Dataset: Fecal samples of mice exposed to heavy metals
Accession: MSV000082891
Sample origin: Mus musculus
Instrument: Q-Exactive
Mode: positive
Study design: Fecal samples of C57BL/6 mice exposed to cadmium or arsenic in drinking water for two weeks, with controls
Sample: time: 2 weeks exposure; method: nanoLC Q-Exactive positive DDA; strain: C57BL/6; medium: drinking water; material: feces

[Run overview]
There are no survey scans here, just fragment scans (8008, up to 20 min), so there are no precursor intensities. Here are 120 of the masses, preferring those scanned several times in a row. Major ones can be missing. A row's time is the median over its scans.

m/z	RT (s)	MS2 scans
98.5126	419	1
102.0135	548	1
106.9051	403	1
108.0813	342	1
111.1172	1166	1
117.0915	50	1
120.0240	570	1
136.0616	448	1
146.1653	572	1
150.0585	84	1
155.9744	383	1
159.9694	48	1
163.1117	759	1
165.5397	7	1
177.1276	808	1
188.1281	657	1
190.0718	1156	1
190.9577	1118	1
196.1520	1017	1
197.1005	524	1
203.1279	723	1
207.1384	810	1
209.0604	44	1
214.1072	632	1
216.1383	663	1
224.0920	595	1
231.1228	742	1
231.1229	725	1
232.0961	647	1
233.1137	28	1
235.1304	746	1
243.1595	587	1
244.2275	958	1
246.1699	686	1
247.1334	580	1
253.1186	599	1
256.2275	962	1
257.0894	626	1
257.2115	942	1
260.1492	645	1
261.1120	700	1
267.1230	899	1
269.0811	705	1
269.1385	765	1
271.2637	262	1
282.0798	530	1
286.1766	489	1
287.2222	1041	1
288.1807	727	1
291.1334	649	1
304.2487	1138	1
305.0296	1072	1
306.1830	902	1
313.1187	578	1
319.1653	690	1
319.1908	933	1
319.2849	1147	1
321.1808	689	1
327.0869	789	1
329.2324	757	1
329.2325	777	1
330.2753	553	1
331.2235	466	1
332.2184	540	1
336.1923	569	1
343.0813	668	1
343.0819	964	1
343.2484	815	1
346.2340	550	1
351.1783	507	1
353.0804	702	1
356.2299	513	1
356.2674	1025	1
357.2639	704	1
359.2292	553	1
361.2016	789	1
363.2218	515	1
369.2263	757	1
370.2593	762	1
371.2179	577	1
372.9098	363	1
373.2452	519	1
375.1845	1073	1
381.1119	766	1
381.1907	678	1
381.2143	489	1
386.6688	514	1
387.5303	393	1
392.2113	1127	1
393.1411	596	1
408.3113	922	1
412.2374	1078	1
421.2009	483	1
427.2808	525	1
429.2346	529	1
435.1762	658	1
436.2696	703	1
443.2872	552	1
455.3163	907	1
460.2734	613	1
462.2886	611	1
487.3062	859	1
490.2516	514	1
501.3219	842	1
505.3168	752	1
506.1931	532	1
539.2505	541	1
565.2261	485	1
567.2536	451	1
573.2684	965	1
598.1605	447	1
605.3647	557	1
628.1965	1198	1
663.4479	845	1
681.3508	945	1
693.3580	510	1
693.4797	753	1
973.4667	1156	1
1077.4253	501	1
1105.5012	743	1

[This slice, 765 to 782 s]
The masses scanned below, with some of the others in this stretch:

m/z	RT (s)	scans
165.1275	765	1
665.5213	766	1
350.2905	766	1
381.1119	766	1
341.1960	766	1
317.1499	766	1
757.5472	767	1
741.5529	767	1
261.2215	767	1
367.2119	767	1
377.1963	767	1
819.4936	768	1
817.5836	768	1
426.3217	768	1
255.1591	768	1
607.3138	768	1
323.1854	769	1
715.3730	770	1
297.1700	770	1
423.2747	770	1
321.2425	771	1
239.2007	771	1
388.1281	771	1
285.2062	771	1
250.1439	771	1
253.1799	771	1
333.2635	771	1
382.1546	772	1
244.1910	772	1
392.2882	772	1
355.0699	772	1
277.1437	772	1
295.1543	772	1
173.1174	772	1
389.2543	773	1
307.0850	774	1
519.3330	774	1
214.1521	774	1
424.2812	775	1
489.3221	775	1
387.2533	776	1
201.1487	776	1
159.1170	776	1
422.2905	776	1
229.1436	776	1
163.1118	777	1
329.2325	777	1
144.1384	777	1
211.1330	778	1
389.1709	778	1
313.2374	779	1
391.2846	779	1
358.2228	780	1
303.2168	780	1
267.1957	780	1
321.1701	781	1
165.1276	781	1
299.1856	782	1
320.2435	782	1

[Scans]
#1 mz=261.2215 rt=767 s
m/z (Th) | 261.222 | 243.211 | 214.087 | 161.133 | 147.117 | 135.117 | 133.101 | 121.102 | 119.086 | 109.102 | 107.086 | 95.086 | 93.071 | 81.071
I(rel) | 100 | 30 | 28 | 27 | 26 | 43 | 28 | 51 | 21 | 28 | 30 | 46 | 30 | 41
Fragments: 135.117 C10H15+, 121.102 C9H13+, 95.086 C7H11+, 81.071 C6H9+. Ion formula C18H29O+; adduct and structure open.

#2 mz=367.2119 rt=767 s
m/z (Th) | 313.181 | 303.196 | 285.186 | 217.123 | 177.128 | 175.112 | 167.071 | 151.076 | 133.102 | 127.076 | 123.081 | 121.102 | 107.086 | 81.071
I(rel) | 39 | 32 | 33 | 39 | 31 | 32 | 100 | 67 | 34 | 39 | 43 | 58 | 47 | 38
Ion formula C20H31O6+; adduct and structure open.

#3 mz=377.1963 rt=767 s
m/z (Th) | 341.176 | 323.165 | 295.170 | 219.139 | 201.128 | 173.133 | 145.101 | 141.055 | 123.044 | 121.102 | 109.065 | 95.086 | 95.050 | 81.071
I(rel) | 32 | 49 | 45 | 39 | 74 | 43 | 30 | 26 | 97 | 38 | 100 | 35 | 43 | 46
Ion formula C21H29O6+; adduct and structure open.

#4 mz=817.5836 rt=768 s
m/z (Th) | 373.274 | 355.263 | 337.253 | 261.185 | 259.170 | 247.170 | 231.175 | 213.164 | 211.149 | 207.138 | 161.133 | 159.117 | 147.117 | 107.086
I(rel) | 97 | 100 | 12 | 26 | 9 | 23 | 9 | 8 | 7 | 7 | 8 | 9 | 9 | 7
Assigned ions: 373.274 C24H37O3+, 355.263 C24H35O2+. Ion formula C48H81O10+; adduct and structure open. Likely class: Steroids and steroid derivatives.

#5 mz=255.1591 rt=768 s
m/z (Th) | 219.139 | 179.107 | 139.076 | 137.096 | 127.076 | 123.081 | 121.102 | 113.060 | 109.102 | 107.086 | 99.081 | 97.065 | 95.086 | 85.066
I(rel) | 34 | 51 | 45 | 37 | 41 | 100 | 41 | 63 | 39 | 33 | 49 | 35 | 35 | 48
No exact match. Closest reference: 7-methylidene-10-oxo-4-propan-2-ylundec-5-enoic acid, C=C(C=CC(CCC(=O)O)C(C)C)CCC(C)=O ([M+H]+ 253.1798), shifted by +1.9793 (+O -CH2). That gives C14H22O4 ([M+H]+). The scaffold is a hypothesis.

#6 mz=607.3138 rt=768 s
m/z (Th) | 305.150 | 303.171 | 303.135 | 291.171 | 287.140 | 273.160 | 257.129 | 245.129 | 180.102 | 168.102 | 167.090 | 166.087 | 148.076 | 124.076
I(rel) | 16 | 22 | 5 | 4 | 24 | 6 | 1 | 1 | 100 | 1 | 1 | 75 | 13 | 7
Ion formula C33H43N4O7+; adduct and structure open. Likely class: Tetrapyrroles and derivatives.

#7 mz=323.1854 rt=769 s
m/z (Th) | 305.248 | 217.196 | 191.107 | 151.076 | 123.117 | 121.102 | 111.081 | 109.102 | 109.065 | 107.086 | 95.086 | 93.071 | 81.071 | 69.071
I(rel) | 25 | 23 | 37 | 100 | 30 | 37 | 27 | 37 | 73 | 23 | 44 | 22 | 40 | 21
Fragments: 151.076 C9H11O2+, 109.065 C7H9O+. Ion formula C18H27O5+; adduct and structure open.

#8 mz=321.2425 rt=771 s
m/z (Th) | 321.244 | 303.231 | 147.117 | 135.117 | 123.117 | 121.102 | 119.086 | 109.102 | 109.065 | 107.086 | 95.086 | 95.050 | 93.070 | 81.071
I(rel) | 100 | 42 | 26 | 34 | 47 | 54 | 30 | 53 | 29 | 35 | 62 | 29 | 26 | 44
Peaks explained: 123.117 C9H15+, 121.102 C9H13+, 109.102 C8H13+, 95.086 C7H11+. Ion formula C20H33O3+; adduct and structure open.

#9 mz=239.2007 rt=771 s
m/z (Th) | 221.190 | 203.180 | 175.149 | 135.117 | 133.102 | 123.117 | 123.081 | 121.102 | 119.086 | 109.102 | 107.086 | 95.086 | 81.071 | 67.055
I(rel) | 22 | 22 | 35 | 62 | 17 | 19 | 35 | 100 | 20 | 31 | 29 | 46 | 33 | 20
Likely formula C15H26O2 ([M+H]+, ion C15H27O2+).

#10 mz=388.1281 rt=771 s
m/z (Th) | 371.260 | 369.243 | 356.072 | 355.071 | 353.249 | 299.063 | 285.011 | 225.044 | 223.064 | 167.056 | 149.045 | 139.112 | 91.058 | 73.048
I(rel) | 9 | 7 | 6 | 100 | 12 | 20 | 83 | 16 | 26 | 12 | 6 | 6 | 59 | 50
Reads as siloxane background ion.

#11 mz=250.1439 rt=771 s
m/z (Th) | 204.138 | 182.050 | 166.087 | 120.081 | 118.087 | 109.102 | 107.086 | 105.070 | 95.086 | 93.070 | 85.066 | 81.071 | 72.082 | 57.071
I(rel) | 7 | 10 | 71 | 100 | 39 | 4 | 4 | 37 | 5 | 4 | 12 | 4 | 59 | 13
Ion formula C14H20NO3+; adduct and structure open. Likely class: Carboxylic acids and derivatives.

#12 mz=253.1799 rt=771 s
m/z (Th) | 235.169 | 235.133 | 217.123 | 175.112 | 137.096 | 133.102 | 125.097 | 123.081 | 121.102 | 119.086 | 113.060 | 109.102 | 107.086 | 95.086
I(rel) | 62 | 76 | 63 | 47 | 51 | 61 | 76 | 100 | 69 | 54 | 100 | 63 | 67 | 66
Likely formula C15H24O3 ([M+H]+, ion C15H25O3+).

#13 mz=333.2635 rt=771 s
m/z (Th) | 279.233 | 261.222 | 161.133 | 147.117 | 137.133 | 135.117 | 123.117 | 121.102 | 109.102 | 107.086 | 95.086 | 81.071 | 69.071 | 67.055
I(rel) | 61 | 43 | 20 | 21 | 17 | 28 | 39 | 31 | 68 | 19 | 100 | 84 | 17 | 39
Likely formula C18H36O5 ([M+H]+, ion C18H37O5+).
Ranked candidates for C18H36O5 [M+H]+: CCCCCC(O)C(O)CC(O)CCCCCCCCC(=O)O (in silico), p=0.05; 9,10,13-trihydroxystearic acid, CCCCCC(O)CCC(O)C(O)CCCCCCCC(=O)O, p=0.04; 9,12,13-trihydroxyoctadecanoic acid, CCCCCC(O)C(O)CCC(O)CCCCCCCC(=O)O (in silico), p=0.03; something else, p=0.88

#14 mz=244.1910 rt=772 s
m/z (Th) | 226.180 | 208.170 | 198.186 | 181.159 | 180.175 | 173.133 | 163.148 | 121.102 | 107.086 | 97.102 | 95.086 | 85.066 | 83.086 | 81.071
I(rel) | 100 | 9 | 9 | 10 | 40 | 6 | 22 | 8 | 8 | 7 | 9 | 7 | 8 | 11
Likely formula C13H25NO3 ([M+H]+, ion C13H26NO3+). Likely class: Fatty Acyls.
Ranked candidates for C13H25NO3 [M+H]+: 13-amino-13-oxotridecanoic acid, NC(=O)CCCCCCCCCCCC(=O)O (in silico), p=0.21; something else, p=0.79

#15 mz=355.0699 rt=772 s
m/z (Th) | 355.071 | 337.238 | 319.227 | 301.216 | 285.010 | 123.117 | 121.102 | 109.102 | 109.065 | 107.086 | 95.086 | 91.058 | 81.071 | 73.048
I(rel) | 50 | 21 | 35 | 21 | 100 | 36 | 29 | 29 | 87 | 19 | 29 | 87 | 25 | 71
Low-mass fragments fit 123.117 C9H15+, 121.102 C9H13+, 109.102 C8H13+, 109.065 C7H9O+, 95.086 C7H11+. Formula: undetermined. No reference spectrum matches.

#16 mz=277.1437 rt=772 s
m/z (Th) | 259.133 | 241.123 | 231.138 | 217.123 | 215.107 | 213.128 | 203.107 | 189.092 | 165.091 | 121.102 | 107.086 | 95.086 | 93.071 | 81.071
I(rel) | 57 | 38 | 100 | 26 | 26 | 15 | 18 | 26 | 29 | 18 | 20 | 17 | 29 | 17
Fragments: 259.133 C16H19O3+, 241.123 C16H17O2+, 231.138 C15H19O2+. Ion formula C16H21O4+; adduct and structure open.

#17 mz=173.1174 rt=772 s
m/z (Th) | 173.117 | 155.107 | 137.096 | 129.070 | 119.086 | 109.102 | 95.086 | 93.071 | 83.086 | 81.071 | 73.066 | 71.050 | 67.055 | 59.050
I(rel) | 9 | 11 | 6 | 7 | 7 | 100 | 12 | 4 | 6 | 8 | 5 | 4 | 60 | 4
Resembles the [M+H]+ spectrum of FA 9:2 (m/z 155.1067); the precursor differs by +H2O. That gives C9H17O3+. Most simply water added: a hydrated form, or a less dehydrated ion of the same compound, position undetermined. The link is tentative.

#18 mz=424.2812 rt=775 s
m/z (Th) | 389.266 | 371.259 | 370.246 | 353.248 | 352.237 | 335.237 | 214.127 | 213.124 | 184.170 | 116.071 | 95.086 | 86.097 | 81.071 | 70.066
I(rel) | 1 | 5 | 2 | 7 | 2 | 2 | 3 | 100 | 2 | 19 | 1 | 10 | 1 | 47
Assigned ions: 213.124 C10H17N2O3+, 116.071 C5H10NO2+, 86.097 C5H12N+, 70.066 C4H8N+. Likely formula C22H37N3O5 ([M+H]+, ion C22H38N3O5+).

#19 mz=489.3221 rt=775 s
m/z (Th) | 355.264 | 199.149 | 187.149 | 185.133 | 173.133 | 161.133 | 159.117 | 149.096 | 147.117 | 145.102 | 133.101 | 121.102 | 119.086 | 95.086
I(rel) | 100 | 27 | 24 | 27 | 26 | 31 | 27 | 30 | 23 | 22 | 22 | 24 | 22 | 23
Best ion formula, uncertain: C29H45O6+.

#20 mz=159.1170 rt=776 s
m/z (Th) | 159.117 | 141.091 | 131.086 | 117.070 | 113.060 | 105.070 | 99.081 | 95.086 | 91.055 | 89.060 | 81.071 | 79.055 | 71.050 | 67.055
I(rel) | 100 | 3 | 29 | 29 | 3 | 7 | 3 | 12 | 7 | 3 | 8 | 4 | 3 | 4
Ion formula C12H15+; adduct and structure open.

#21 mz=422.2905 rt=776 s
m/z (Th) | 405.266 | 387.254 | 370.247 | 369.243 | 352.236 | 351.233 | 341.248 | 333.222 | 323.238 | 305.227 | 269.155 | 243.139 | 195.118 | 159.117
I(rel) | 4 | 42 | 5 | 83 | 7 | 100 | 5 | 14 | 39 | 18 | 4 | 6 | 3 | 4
Ion formula C24H40NO5+; adduct and structure open.

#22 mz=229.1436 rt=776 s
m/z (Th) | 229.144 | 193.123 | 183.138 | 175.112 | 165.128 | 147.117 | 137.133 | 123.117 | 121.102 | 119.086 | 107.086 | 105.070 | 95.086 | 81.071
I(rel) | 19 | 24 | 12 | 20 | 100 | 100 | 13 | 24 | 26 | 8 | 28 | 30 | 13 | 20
Fragments: 165.128 C11H17O+, 147.117 C11H15+, 123.117 C9H15+, 121.102 C9H13+, 107.086 C8H11+, 105.070 C8H9+. Tentative: FA 12:2;O2 (C12H20O4, [M+H]+).

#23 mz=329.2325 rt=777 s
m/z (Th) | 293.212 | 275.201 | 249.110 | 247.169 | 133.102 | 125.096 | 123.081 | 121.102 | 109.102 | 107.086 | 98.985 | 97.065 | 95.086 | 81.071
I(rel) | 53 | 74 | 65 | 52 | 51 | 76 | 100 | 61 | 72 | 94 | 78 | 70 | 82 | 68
Ion formula C18H33O5+; adduct and structure open.

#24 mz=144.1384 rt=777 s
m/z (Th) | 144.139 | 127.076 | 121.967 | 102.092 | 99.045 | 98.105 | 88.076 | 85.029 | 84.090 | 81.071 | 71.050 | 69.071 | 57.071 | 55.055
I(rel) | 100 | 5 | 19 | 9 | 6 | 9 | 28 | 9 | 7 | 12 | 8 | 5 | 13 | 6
Likely formula C8H17NO ([M+H]+, ion C8H18NO+).
Ranked candidates for C8H17NO [M+H]+: Octanamide, CCCCCCCC(N)=O, p=0.38; something else, p=0.62

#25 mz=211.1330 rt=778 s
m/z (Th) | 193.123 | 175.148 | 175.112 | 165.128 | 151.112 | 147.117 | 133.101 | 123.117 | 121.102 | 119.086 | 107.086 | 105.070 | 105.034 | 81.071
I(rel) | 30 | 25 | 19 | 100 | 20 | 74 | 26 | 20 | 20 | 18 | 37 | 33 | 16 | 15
Assigned product ions: 193.123 C12H17O2+, 165.128 C11H17O+, 147.117 C11H15+, 133.101 C10H13+, 107.086 C8H11+, 105.070 C8H9+. Ion formula C12H19O3+; adduct and structure open.

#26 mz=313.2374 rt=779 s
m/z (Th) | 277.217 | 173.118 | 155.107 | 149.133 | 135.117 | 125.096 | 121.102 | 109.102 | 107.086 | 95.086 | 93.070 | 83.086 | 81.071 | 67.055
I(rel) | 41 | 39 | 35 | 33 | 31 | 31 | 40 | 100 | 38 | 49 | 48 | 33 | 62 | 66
Peaks explained: 109.102 C8H13+, 95.086 C7H11+, 81.071 C6H9+, 67.055 C5H7+. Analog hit: FA 18:2;O | [M+H]+ | delta +15.9949 | +O. So [M+H]+ of C18H32O4. Probably an extra oxygen (hydroxylated or oxidized form); the site is not known. Treat the relationship as a lead only.

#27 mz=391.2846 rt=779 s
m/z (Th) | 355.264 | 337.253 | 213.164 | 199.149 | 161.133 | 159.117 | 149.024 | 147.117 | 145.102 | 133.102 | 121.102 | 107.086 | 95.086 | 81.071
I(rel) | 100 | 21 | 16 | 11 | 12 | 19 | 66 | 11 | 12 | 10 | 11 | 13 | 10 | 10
Ion formula C24H39O4+; adduct and structure open.

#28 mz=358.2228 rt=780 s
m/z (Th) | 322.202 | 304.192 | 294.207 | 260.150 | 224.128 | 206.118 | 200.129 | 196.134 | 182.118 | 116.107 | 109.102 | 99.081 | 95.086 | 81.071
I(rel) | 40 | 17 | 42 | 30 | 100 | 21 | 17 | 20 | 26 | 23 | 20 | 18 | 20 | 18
Ion formula C18H32NO6+; adduct and structure open.

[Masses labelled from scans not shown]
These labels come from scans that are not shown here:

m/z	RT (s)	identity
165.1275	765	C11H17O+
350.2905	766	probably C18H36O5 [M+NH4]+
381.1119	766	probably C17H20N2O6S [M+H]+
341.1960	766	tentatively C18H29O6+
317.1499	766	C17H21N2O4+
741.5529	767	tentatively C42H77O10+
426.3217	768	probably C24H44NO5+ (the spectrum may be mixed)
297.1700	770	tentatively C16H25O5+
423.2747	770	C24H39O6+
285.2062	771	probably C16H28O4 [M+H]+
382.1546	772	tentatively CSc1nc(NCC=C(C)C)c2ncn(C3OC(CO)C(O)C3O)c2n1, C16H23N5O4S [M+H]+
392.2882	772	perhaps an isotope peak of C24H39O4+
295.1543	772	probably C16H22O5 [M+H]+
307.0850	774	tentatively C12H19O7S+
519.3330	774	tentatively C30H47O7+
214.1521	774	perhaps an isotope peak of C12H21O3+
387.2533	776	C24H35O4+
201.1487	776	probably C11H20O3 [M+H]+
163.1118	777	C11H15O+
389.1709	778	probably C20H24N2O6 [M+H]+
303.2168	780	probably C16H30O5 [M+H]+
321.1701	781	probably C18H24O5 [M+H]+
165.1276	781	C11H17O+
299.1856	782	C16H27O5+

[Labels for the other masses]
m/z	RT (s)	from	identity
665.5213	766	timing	probably [2M+H]+ of the molecule that gives 350.2905 (C18H36O5)
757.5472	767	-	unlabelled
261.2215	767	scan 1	C18H29O+
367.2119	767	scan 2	C20H31O6+
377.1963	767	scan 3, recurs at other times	C21H29O6+ (perhaps background, or a peak's tail)
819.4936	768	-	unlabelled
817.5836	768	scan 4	C48H81O10+
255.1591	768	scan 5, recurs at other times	probably C14H22O4 [M+H]+ (perhaps background, or a peak's tail)
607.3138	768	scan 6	C33H43N4O7+
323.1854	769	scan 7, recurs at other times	C18H27O5+ (perhaps background, or a peak's tail)
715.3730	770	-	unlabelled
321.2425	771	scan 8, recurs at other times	C20H33O3+ (perhaps background, or a peak's tail)
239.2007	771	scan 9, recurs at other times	probably C15H26O2 [M+H]+ (perhaps background, or a peak's tail)
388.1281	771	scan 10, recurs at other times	probably a siloxane background ion (perhaps background, or a peak's tail)
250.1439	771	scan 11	C14H20NO3+
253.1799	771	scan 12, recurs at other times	probably C15H24O3 [M+H]+ (perhaps background, or a peak's tail)
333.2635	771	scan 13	probably C18H36O5 [M+H]+
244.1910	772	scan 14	probably C13H25NO3 [M+H]+
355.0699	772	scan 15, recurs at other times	unlabelled (perhaps background, or a peak's tail)
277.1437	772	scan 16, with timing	probably [M+H-H2O]+ of the molecule that gives 295.1543 (C16H22O5)
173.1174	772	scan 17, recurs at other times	C9H17O3+ (perhaps background, or a peak's tail)
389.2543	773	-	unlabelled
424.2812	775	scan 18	probably C22H37N3O5 [M+H]+
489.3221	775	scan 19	tentatively C29H45O6+
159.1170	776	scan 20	C12H15+
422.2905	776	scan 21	C24H40NO5+
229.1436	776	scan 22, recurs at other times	tentatively FA 12:2;O2 or an isomer, C12H20O4 [M+H]+ (perhaps background, or a peak's tail)
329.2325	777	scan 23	C18H33O5+
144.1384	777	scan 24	probably C8H17NO [M+H]+
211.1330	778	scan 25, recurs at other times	C12H19O3+ (perhaps background, or a peak's tail)
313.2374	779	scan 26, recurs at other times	probably C18H32O4 [M+H]+ (perhaps background, or a peak's tail)
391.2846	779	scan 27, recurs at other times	C24H39O4+ (perhaps background, or a peak's tail)
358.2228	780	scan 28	C18H32NO6+
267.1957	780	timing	probably [M+H-2H2O]+ of the molecule that gives 303.2168 (C16H30O5)
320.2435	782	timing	probably [M+NH4]+ of the molecule that gives 303.2168 (C16H30O5)

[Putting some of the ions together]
- At 766 s, 2 masses probably come from one molecule, C18H36O5: 350.2905 [M+NH4]+ and 665.5213 [2M+H]+.
- At 772 s, 2 masses probably come from one molecule, C16H22O5: 295.1543 [M+H]+ and 277.1437 [M+H-H2O]+.
- At 780 s, 3 masses probably come from one molecule, C16H30O5: 303.2168 [M+H]+, 320.2435 [M+NH4]+ and 267.1957 [M+H-2H2O]+.